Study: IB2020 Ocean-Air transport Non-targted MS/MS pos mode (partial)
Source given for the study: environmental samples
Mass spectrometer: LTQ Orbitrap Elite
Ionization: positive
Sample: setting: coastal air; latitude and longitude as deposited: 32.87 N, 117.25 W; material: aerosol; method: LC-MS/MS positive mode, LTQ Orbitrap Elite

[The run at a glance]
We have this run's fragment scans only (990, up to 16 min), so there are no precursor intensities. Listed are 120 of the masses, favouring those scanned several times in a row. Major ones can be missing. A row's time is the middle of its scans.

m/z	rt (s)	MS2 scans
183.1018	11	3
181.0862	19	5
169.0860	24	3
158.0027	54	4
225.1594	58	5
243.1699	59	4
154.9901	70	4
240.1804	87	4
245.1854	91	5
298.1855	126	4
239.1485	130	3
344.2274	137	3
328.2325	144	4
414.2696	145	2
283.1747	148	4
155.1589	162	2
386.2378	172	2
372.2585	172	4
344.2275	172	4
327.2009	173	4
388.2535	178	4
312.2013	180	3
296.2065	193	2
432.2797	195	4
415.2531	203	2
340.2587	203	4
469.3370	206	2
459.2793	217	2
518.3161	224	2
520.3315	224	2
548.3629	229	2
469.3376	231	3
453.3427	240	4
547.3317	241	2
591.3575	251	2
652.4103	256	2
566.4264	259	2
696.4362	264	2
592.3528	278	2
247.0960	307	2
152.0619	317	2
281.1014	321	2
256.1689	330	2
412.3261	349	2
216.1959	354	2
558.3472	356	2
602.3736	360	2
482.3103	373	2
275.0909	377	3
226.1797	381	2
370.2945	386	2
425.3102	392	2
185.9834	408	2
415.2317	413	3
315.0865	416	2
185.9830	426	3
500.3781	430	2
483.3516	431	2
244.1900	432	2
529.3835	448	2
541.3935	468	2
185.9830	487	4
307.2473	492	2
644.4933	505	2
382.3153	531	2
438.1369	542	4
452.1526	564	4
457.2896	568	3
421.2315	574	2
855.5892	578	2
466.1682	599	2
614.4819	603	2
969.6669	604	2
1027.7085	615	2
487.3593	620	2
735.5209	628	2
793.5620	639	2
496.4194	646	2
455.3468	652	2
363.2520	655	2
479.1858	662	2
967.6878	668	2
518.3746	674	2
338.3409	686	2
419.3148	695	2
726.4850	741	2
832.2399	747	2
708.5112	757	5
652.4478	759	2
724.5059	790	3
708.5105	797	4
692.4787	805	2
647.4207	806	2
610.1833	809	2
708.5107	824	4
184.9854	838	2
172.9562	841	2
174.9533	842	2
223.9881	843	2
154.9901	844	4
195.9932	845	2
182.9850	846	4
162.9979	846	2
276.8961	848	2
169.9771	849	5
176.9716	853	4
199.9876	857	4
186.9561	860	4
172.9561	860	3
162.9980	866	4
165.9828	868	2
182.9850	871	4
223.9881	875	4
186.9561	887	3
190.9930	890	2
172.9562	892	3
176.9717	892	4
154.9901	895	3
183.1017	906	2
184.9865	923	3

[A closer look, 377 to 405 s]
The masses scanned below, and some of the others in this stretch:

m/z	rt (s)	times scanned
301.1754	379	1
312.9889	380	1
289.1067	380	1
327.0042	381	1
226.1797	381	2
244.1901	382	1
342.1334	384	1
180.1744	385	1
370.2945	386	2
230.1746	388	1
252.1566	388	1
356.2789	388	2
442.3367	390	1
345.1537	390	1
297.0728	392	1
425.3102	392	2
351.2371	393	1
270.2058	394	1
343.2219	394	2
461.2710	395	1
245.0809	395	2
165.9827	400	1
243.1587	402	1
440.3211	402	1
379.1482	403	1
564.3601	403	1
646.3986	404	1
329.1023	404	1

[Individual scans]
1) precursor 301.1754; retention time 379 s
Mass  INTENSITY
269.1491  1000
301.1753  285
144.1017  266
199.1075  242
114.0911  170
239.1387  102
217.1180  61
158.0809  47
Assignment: The ion is C14H25N2O5+. (p = 0.99).
Assigned peaks:
114.0911 C6H12NO+
144.1017 C7H14NO2+
158.0809 C7H12NO3+
199.1075 C9H15N2O3+
217.1180 C9H17N2O4+
239.1387 C12H19N2O3+
269.1491 C13H21N2O4+
301.1753 C14H25N2O5+ precursor

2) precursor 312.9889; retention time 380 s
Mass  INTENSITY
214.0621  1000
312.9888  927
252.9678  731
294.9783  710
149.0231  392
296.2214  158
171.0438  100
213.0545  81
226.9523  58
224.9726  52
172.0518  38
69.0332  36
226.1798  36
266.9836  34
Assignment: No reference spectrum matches. No formula scored well. Precursor loses H2O to 294.9783, C2H4O2 to 252.9678.

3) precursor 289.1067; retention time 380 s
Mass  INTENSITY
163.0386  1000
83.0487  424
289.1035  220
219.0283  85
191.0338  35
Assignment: C16H17O5+; most likely C16H16O5 as [M+H]+. No structure assigned. (p = 0.76).
Assigned peaks:
83.0487 C5H7O+
163.0386 C9H7O3+
219.0283 C11H7O5+
289.1035 C16H17O5+ precursor

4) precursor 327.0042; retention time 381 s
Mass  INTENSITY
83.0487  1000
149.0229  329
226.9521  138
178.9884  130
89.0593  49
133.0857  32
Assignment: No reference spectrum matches. Ranked ion formulas (unconfirmed): C12H9Cl2N4O3+, score 0.09. Small ions: 83.0487 C5H7O+.

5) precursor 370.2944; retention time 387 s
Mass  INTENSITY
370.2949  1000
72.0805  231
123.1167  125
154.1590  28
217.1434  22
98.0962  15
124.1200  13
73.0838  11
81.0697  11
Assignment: Tentative: Methyl 1,2,2,6,6-pentamethyl-4-piperidinyl sebacate (C21H39NO4, [M+H]+), COC(=O)CCCCCCCCC(=O)OC1CC(C)(C)N(C)C(C)(C)C1, or a close isomer.
Assigned peaks:
72.0805 C4H10N+
81.0697 C6H9+
98.0962 C6H12N+
123.1167 C9H15+
154.1590 C10H20N+
370.2949 C21H40NO4+ precursor

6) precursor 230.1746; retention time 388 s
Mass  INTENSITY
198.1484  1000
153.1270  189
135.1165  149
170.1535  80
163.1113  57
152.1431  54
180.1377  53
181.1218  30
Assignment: C12H24NO3+; most likely C12H23NO3 as [M+H]+. No structure assigned. (p = 0.98). Likely class: Fatty Acyls.
Assigned peaks:
135.1165 C10H15+
152.1431 C10H18N+
153.1270 C10H17O+
163.1113 C11H15O+
170.1535 C10H20NO+
180.1377 C11H18NO+
198.1484 C11H20NO2+

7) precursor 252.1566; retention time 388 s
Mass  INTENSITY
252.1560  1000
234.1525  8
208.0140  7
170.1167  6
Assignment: Comes out with scan 6, and the two masses fit one molecule, C12H23NO3, as [M+H]+ there and [M+Na]+ here. So this ion is probably C12H23NNaO3+.

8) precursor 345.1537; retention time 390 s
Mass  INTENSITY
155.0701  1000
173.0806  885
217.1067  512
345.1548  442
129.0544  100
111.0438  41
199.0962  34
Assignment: The ion is C16H25O8+. (p = 0.92).
Assigned peaks:
111.0438 C6H7O2+
129.0544 C6H9O3+
155.0701 C8H11O3+
173.0806 C8H13O4+
217.1067 C10H17O5+
345.1548 C16H25O8+ precursor

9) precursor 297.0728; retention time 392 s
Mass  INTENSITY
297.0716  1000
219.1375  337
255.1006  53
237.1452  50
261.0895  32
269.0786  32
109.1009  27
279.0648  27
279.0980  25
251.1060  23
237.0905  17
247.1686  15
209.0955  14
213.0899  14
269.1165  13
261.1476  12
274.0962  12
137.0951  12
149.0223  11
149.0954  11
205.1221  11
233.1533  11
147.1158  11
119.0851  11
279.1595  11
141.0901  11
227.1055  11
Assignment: The ion is C15H14NaO5+. Another ion of the same compound would help confirm this.

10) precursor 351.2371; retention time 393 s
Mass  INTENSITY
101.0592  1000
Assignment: The ion is C17H35O7+. Another ion of the same compound would help confirm this. (p = 0.93).
Assigned peaks:
101.0592 C5H9O2+

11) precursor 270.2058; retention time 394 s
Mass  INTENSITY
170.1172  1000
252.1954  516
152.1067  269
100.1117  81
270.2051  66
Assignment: C15H28NO3+; most likely C15H27NO3 as [M+H]+. No structure assigned. (p = 0.97).
Assigned peaks:
100.1117 C6H14N+
152.1067 C9H14NO+
170.1172 C9H16NO2+
252.1954 C15H26NO2+
270.2051 C15H28NO3+ precursor

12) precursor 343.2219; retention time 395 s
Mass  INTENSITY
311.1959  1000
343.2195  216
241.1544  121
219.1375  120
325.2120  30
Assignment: Best ion formula, uncertain: C17H31N2O5+. (p = 0.79).
Assigned peaks:
219.1375 C14H19O2+
241.1544 C12H21N2O3+
311.1959 C16H27N2O4+
343.2195 C17H31N2O5+ precursor

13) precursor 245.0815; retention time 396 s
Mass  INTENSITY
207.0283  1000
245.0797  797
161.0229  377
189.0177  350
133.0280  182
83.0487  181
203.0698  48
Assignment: C14H13O4+; most likely C14H12O4 as [M+H]+. No structure assigned. (p = 0.99). Likely class: Coumarins and derivatives.
Candidates for C14H12O4 [M+H]+, with the chance of each:
12% CC1(C)CC(=O)c2c(ccc3ccc(=O)oc23)O1 (in silico)
6% Graveolone, CC1(C)CC(=O)c2cc3ccc(=O)oc3cc2O1
4% 2,2-dimethyl-3H-pyrano[2,3-f]chromene-4,8-dione, CC1(C)CC(=O)c2ccc3oc(=O)ccc3c2O1
78% not listed
Assigned peaks:
83.0487 C5H7O+
133.0280 C8H5O2+
161.0229 C9H5O3+
203.0698 C12H11O3+
245.0797 C14H13O4+ precursor

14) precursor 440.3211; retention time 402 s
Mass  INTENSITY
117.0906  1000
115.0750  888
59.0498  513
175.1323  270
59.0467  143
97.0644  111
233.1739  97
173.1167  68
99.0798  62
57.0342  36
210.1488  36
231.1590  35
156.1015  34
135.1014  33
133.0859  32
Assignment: C21H46NO8+; most likely C21H42O8 as [M+NH4]+. No structure assigned. (p = 0.95). Likely class: Organooxygen compounds.
Candidates for C21H42O8 [M+NH4]+, with the chance of each:
11% CC(O)COC(C)COC(C)COC(C)COC(C)COC(C)COCC1CO1 (in silico)
4% CC(CO)OCC(C)OCC(C)OCC(C)OCC(C)OCC(C)OCC1CO1 (in silico)
85% not listed
Assigned peaks:
59.0498 C3H7O+
97.0644 C6H9O+
99.0798 C6H11O+
115.0750 C6H11O2+
117.0906 C6H13O2+
173.1167 C9H17O3+
175.1323 C9H19O3+
233.1739 C12H25O4+

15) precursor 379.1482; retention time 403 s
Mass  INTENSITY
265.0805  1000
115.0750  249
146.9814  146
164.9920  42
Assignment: C14H29NaO8P+; most likely C14H29O8P as [M+Na]+. No structure assigned. (p = 0.77).
Assigned peaks:
115.0750 C6H11O2+
146.9814 C2H5NaO4P+
164.9920 C2H7NaO5P+
265.0805 C8H19NaO6P+

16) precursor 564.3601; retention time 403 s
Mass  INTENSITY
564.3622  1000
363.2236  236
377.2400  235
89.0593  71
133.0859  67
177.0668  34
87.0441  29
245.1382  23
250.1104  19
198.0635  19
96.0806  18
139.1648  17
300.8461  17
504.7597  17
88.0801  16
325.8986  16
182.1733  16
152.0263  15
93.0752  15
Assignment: C28H51N3NaO7+; most likely C28H51N3O7 as [M+Na]+. No structure assigned. This scan alone may not settle the call. (p = 0.81).
Assigned peaks:
87.0441 C4H7O2+
96.0806 C6H10N+
245.1382 C12H21O5+
363.2236 C18H32N2NaO4+
377.2400 C19H34N2NaO4+
564.3622 C28H51N3NaO7+ precursor

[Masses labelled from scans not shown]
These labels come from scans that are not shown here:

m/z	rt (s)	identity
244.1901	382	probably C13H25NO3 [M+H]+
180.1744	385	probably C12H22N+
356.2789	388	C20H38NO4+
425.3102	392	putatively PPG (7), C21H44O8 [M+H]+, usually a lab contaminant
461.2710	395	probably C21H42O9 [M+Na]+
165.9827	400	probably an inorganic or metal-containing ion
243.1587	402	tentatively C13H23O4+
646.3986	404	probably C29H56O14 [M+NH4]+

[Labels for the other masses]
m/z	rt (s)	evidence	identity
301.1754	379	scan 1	C14H25N2O5+
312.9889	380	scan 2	no label
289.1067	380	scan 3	probably C16H16O5 [M+H]+
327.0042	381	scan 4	no label
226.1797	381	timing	probably [M+H-H2O]+ of the molecule that gives 244.1901 (C13H25NO3)
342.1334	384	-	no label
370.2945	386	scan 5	tentatively Methyl 1,2,2,6,6-pentamethyl-4-piperidinyl sebacate or an isomer, C21H39NO4 [M+H]+, usually a lab contaminant
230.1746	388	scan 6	probably C12H23NO3 [M+H]+
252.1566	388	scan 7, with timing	probably [M+Na]+ of the molecule that gives 230.1746 (C12H23NO3)
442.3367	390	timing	probably [M+NH4]+ of the molecule that gives 425.3102 (putatively PPG (7)), usually a lab contaminant
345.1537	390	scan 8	C16H25O8+
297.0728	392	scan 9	probably C15H14NaO5+
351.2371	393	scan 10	probably C17H35O7+
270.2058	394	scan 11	probably C15H27NO3 [M+H]+
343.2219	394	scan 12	tentatively C17H31N2O5+
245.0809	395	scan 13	probably C14H12O4 [M+H]+
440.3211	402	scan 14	probably C21H42O8 [M+NH4]+
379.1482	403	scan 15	probably C14H29O8P [M+Na]+
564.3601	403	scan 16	probably C28H51N3O7 [M+Na]+
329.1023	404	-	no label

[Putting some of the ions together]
- At 382 s, 2 masses probably come from one molecule, C13H25NO3: 244.1901 [M+H]+ and 226.1797 [M+H-H2O]+.
- At 388 s, 2 masses probably come from one molecule, C12H23NO3: 230.1746 [M+H]+ and 252.1566 [M+Na]+.
- At 392 s, 2 masses probably come from one molecule, putatively PPG (7) (C21H44O8), usually a lab contaminant: 425.3102 [M+H]+ and 442.3367 [M+NH4]+.